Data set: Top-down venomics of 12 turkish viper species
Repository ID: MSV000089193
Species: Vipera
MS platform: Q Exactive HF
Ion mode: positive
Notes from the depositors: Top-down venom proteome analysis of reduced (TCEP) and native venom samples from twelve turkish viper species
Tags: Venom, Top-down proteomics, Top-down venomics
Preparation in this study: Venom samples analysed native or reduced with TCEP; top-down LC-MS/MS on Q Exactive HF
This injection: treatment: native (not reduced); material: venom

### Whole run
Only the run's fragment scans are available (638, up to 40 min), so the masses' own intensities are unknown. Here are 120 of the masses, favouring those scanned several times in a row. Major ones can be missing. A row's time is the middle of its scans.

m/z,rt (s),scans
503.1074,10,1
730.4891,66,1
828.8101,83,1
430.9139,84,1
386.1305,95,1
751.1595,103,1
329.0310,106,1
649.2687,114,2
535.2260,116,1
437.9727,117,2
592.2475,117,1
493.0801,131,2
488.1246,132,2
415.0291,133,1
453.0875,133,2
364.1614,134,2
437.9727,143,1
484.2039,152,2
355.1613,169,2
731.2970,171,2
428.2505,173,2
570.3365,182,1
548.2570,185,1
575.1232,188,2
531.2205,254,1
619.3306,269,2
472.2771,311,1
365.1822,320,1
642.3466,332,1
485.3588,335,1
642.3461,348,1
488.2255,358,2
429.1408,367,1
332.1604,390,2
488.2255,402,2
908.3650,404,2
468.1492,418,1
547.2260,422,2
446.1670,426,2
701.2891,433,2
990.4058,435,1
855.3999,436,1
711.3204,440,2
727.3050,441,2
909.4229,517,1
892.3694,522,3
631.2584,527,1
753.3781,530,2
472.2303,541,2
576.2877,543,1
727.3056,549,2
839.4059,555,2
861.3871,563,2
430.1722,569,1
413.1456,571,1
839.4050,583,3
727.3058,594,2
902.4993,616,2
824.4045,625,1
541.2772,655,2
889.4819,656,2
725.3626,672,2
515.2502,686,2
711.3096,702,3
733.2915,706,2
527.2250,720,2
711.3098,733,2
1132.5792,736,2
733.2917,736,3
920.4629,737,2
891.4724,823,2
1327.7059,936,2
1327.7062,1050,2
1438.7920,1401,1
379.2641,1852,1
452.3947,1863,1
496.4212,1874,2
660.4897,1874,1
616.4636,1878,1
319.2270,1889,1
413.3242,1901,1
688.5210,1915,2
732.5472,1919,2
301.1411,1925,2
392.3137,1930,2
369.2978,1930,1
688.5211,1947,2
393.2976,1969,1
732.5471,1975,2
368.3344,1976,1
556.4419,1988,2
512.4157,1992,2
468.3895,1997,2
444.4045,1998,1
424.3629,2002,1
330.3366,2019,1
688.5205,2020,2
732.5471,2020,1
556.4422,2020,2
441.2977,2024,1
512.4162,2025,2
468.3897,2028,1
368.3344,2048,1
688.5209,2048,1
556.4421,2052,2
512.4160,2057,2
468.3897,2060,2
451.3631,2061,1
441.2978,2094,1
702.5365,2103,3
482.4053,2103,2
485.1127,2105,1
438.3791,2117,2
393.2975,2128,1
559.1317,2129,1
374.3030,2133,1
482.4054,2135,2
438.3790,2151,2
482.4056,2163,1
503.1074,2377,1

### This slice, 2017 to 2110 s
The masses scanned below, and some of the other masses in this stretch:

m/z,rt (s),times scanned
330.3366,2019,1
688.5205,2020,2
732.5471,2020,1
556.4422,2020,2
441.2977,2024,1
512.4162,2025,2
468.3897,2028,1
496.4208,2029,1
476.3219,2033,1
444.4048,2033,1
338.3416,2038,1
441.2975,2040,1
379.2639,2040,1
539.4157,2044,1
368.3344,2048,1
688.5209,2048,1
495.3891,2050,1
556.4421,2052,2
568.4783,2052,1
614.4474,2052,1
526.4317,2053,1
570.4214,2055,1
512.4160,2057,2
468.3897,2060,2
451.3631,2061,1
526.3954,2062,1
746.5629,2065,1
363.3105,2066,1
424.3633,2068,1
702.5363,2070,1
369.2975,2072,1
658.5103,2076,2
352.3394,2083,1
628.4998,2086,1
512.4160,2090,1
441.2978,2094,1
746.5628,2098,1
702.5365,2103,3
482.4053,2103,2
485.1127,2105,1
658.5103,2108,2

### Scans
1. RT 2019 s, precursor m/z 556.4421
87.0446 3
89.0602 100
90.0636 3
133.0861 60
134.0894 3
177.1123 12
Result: Ion C28H62NO9+, likely [M+NH4]+ of C28H58O9; structure open. Estimated probability 0.96.
Chance of each structure for C28H58O9 [M+NH4]+:
Octaethylene glycol monododecyl ether, CCCCCCCCCCCCOCCOCCOCCOCCOCCOCCOCCOCCO 0.62
something else 0.38
Peak assignments:
177.1123 C8H17O4+
133.0861 C6H13O3+
89.0602 C4H9O2+

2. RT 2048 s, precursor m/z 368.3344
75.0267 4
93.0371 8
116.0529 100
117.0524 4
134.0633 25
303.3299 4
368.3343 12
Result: Formula candidates: C23H46NS+ 0.32.

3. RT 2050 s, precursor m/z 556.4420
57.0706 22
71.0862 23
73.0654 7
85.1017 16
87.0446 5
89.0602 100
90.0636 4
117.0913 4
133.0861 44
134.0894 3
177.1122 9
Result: Likely Octaethylene glycol monododecyl ether, CCCCCCCCCCCCOCCOCCOCCOCCOCCOCCOCCOCCO or a close isomer (C28H58O9, [M+NH4]+). Estimated probability 0.74.
Peak assignments:
177.1122 C8H17O4+
133.0861 C6H13O3+
89.0602 C4H9O2+
87.0446 C4H7O2+
85.1017 C6H13+
73.0654 C4H9O+
71.0862 C5H11+
57.0706 C4H9+

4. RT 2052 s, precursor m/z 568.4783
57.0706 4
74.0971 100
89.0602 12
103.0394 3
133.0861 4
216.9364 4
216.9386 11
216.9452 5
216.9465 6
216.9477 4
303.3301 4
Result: Ion formula C30H66NO8+; adduct and structure open. Estimated probability 0.95. Class: Organooxygen compounds. A better scan would help confirm this.
Peak assignments:
57.0706 C4H9+

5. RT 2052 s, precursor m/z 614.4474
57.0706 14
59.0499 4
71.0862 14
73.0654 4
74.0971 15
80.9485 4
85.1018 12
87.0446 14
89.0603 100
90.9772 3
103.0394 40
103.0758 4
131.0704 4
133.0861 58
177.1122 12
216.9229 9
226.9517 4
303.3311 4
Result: Ion C30H64NO11+, likely [M+NH4]+ of C30H60O11; structure open. Estimated probability 0.94. Class: Carboxylic acids and derivatives.
Chance of each structure for C30H60O11 [M+NH4]+:
CCCCCCCCCCCCOCCOCCOCCOCCOCCOCCOCCOCCOCC(=O)O 0.10
CCCCCCCCOCCOCCOCCOCCOCCOCCOCCOCCOCC(=O)OC(C)(C)C 0.08
something else 0.82
Peak assignments:
177.1122 C8H17O4+
133.0861 C6H13O3+
131.0704 C6H11O3+
103.0758 C5H11O2+
103.0394 C4H7O3+
89.0603 C4H9O2+
87.0446 C4H7O2+
85.1018 C6H13+
73.0654 C4H9O+
71.0862 C5H11+
57.0706 C4H9+

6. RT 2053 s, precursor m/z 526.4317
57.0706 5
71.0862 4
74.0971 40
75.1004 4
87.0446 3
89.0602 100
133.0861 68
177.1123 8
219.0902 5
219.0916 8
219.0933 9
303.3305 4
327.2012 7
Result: Tentative composition C27H60NO8+. Estimated probability 0.62. Class: Organooxygen compounds.
Peak assignments:
327.2012 C14H31O8+
57.0706 C4H9+

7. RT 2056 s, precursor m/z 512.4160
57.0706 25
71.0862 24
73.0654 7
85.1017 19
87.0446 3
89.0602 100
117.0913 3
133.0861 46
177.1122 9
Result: [M+NH4]+ of C26H54O8; a weak lead is Dodecylheptaglycol, CCCCCCCCCCCCOCCOCCOCCOCCOCCOCCOCCO or something close to it. Estimated probability 0.54. Class: Organooxygen compounds.
Peak assignments:
177.1122 C8H17O4+
133.0861 C6H13O3+
89.0602 C4H9O2+
85.1017 C6H13+
73.0654 C4H9O+
71.0862 C5H11+
57.0706 C4H9+

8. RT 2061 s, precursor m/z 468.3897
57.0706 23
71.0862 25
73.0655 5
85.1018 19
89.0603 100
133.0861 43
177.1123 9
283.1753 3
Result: [M+NH4]+ of C24H50O7; a weak lead is Hexaethylene glycol monododecyl ether, CCCCCCCCCCCCOCCOCCOCCOCCOCCOCCO or something close to it. Estimated probability 0.56. Class: Organooxygen compounds.
Peak assignments:
85.1018 C6H13+
73.0655 C4H9O+
71.0862 C5H11+
57.0706 C4H9+

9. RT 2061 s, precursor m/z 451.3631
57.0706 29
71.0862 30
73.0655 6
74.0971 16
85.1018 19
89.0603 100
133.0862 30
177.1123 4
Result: Appears at about the same time as scan 8, and together they fit one molecule, C24H50O7, as [M+NH4]+ there and [M+H]+ here. [M+H]+ of C24H50O7; a weak lead is Hexaethylene glycol monododecyl ether, CCCCCCCCCCCCOCCOCCOCCOCCOCCOCCO or something close to it. Estimated probability 0.56. Class: Organooxygen compounds.
Peak assignments:
85.1018 C6H13+
73.0655 C4H9O+
71.0862 C5H11+
57.0706 C4H9+

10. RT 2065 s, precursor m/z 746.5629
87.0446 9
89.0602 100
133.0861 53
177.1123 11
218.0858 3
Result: Ion C37H80NO13+, likely [M+NH4]+ of C37H76O13; structure open. Estimated probability 0.89.
Chance of each structure for C37H76O13 [M+NH4]+:
CCCCCCCCCCCCCOCCOCCOCCOCCOCCOCCOCCOCCOCCOCCOCCOCCO 0.46
CC(C)CCCCCCCCCCOCCOCCOCCOCCOCCOCCOCCOCCOCCOCCOCCOCCO 0.04
something else 0.50
Peak assignments:
177.1123 C8H17O4+
133.0861 C6H13O3+
89.0602 C4H9O2+
87.0446 C4H7O2+

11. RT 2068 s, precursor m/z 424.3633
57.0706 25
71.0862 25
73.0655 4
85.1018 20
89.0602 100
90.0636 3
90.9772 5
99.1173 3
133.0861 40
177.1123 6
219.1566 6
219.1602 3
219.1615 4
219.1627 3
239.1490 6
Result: [M+NH4]+ of C22H46O6; a weak lead is Laureth-5, CCCCCCCCCCCCOCCOCCOCCOCCOCCO or something close to it. Estimated probability 0.68. Class: Organooxygen compounds.
Peak assignments:
239.1490 C10H23O6+
85.1018 C6H13+
71.0862 C5H11+
57.0706 C4H9+

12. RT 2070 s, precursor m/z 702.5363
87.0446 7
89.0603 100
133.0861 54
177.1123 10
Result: Tentative composition C35H76NO12+. Estimated probability 0.58.
Chance of each structure for C35H72O12 [M+NH4]+:
CCCCCCCCCCCCCOCCOCCOCCOCCOCCOCCOCCOCCOCCOCCOCCO 0.41
something else 0.59
Peak assignments:
177.1123 C8H17O4+
133.0861 C6H13O3+
89.0603 C4H9O2+
87.0446 C4H7O2+

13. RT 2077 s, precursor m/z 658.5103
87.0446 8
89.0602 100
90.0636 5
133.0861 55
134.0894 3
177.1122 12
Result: Ion C33H72NO11+, likely [M+NH4]+ of C33H68O11; structure open. Estimated probability 0.78. Class: Organooxygen compounds.
Chance of each structure for C33H68O11 [M+NH4]+:
C13-Alcohol-10-ethoxylate, CCCCCCCCCCCCCOCCOCCOCCOCCOCCOCCOCCOCCOCCOCCO 0.23
CCCCCCCCCCCC(C)OCCOCCOCCOCCOCCOCCOCCOCCOCCOCCO 0.20
CC(C)CCCCCCCCCCOCCOCCOCCOCCOCCOCCOCCOCCOCCOCCO 0.05
something else 0.52
Peak assignments:
177.1122 C8H17O4+
133.0861 C6H13O3+
89.0602 C4H9O2+
87.0446 C4H7O2+

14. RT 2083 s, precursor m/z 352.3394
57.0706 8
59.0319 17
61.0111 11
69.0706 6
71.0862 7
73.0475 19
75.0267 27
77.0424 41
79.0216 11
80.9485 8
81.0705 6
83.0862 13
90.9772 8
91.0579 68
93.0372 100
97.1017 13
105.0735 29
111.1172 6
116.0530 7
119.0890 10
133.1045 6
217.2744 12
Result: By mass alone: 111.1172 C8H15+, 97.1017 C7H13+, 83.0862 C6H11+, 81.0705 C6H9+, 71.0862 C5H11+, 69.0706 C5H9+, 57.0706 C4H9+.

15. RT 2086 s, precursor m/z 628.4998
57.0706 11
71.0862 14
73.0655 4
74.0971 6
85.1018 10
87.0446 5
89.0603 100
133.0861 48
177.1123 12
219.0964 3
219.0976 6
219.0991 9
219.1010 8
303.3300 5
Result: Ion formula C32H70NO10+; adduct and structure open. Estimated probability 0.99. Class: Organooxygen compounds.
Peak assignments:
177.1123 C8H17O4+
133.0861 C6H13O3+
89.0603 C4H9O2+
87.0446 C4H7O2+
85.1018 C6H13+
71.0862 C5H11+
57.0706 C4H9+

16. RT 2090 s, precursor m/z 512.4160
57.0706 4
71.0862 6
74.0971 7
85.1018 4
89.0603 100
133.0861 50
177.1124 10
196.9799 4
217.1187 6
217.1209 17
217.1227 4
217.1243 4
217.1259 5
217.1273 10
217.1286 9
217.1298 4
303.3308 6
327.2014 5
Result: [M+NH4]+ of C26H54O8; a weak lead is Dodecylheptaglycol, CCCCCCCCCCCCOCCOCCOCCOCCOCCOCCOCCO or something close to it. Estimated probability 0.59.
Peak assignments:
327.2014 C14H31O8+
177.1124 C8H17O4+
133.0861 C6H13O3+
89.0603 C4H9O2+
71.0862 C5H11+

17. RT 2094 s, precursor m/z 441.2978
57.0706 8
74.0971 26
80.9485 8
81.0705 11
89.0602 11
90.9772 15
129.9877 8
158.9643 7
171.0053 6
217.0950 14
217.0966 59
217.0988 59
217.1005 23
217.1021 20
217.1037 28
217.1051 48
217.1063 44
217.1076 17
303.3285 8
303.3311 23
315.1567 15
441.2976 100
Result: Tentative composition C26H42NaO4+.

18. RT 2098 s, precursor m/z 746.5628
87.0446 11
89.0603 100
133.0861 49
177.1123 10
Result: Ion C37H80NO13+, likely [M+NH4]+ of C37H76O13; structure open. Estimated probability 0.89. Class: Organooxygen compounds.
Chance of each structure for C37H76O13 [M+NH4]+:
CCCCCCCCCCCCCOCCOCCOCCOCCOCCOCCOCCOCCOCCOCCOCCOCCO 0.46
CC(C)CCCCCCCCCCOCCOCCOCCOCCOCCOCCOCCOCCOCCOCCOCCOCCO 0.04
something else 0.50
Peak assignments:
177.1123 C8H17O4+
133.0861 C6H13O3+
89.0603 C4H9O2+
87.0446 C4H7O2+

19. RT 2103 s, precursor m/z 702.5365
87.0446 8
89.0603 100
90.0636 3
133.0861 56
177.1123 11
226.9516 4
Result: Tentative composition C35H76NO12+. Estimated probability 0.58.
Chance of each structure for C35H72O12 [M+NH4]+:
CCCCCCCCCCCCCOCCOCCOCCOCCOCCOCCOCCOCCOCCOCCOCCO 0.41
something else 0.59
Peak assignments:
177.1123 C8H17O4+
133.0861 C6H13O3+
89.0603 C4H9O2+
87.0446 C4H7O2+

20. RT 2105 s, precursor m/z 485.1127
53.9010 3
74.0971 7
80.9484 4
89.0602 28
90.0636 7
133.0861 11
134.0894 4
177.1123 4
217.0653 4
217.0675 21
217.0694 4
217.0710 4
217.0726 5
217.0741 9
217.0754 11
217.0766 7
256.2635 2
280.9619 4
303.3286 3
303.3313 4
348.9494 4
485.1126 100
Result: By mass alone: 133.0861 C6H13O3+, 89.0602 C4H9O2+, 74.0971 C4H12N+.

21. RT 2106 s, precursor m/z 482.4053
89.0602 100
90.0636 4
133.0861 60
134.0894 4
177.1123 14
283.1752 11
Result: Ion C25H56NO7+, likely [M+NH4]+ of C25H52O7; structure open. Estimated probability 0.92. Class: Organooxygen compounds.
Chance of each structure for C25H52O7 [M+NH4]+:
CCCCCCCCCCCCCOCCOCCOCCOCCOCCOCCO 0.28
CCCCCCCCCCCC(C)OCCOCCOCCOCCOCCOCCO (in silico) 0.06
something else 0.66
Peak assignments:
283.1752 C12H27O7+

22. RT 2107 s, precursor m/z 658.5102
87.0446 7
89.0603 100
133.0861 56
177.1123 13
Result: Ion C33H72NO11+, likely [M+NH4]+ of C33H68O11; structure open. Estimated probability 0.78.
Chance of each structure for C33H68O11 [M+NH4]+:
C13-Alcohol-10-ethoxylate, CCCCCCCCCCCCCOCCOCCOCCOCCOCCOCCOCCOCCOCCOCCO 0.23
CCCCCCCCCCCC(C)OCCOCCOCCOCCOCCOCCOCCOCCOCCOCCO 0.20
CC(C)CCCCCCCCCCOCCOCCOCCOCCOCCOCCOCCOCCOCCOCCO 0.05
something else 0.52
Peak assignments:
177.1123 C8H17O4+
133.0861 C6H13O3+
89.0603 C4H9O2+
87.0446 C4H7O2+

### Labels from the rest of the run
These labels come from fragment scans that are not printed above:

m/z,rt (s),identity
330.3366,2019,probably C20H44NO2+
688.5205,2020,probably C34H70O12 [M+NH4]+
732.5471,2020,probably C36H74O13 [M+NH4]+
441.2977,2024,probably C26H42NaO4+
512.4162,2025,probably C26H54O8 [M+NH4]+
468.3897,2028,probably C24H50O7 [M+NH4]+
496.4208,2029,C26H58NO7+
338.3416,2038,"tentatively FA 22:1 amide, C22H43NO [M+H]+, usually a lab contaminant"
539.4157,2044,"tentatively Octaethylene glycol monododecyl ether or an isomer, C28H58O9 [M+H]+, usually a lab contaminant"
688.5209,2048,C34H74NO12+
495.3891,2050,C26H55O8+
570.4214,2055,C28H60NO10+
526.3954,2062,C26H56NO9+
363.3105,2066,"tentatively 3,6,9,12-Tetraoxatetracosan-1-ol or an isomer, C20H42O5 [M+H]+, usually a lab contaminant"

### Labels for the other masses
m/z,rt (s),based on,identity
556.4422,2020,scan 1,probably C28H58O9 [M+NH4]+
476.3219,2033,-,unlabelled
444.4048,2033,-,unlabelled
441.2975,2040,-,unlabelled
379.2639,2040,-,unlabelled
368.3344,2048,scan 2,unlabelled
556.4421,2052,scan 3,"likely Octaethylene glycol monododecyl ether or an isomer, C28H58O9 [M+NH4]+, usually a lab contaminant"
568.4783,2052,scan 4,probably C30H66NO8+
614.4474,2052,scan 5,probably C30H60O11 [M+NH4]+
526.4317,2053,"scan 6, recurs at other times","tentatively C27H60NO8+ (perhaps background, or a peak's tail)"
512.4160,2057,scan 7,"tentatively Dodecylheptaglycol or an isomer, C26H54O8 [M+NH4]+, usually a lab contaminant"
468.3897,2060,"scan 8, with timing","probably [M+NH4]+ of the molecule that gives 451.3631 (tentatively Hexaethylene glycol monododecyl ether or an isomer), usually a lab contaminant"
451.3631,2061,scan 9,"tentatively Hexaethylene glycol monododecyl ether or an isomer, C24H50O7 [M+H]+, usually a lab contaminant"
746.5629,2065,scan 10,probably C37H76O13 [M+NH4]+
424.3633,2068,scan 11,"tentatively Laureth-5 or an isomer, C22H46O6 [M+NH4]+, usually a lab contaminant"
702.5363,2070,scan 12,tentatively C35H76NO12+
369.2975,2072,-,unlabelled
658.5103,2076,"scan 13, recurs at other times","probably C33H68O11 [M+NH4]+ (perhaps background, or a peak's tail)"
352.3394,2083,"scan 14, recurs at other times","unlabelled (perhaps background, or a peak's tail)"
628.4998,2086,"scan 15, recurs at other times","C32H70NO10+ (perhaps background, or a peak's tail)"
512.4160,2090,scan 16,"tentatively Dodecylheptaglycol or an isomer, C26H54O8 [M+NH4]+, usually a lab contaminant"
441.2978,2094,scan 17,tentatively C26H42NaO4+
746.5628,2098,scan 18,probably C37H76O13 [M+NH4]+
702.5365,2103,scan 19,tentatively C35H76NO12+
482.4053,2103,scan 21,probably C25H52O7 [M+NH4]+
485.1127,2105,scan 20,unlabelled
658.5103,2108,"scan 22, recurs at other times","probably C33H68O11 [M+NH4]+ (perhaps background, or a peak's tail)"

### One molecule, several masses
- At 2061 s, 2 masses probably come from one molecule, tentatively Hexaethylene glycol monododecyl ether or an isomer (C24H50O7), usually a lab contaminant: 451.3631 [M+H]+ and 468.3897 [M+NH4]+.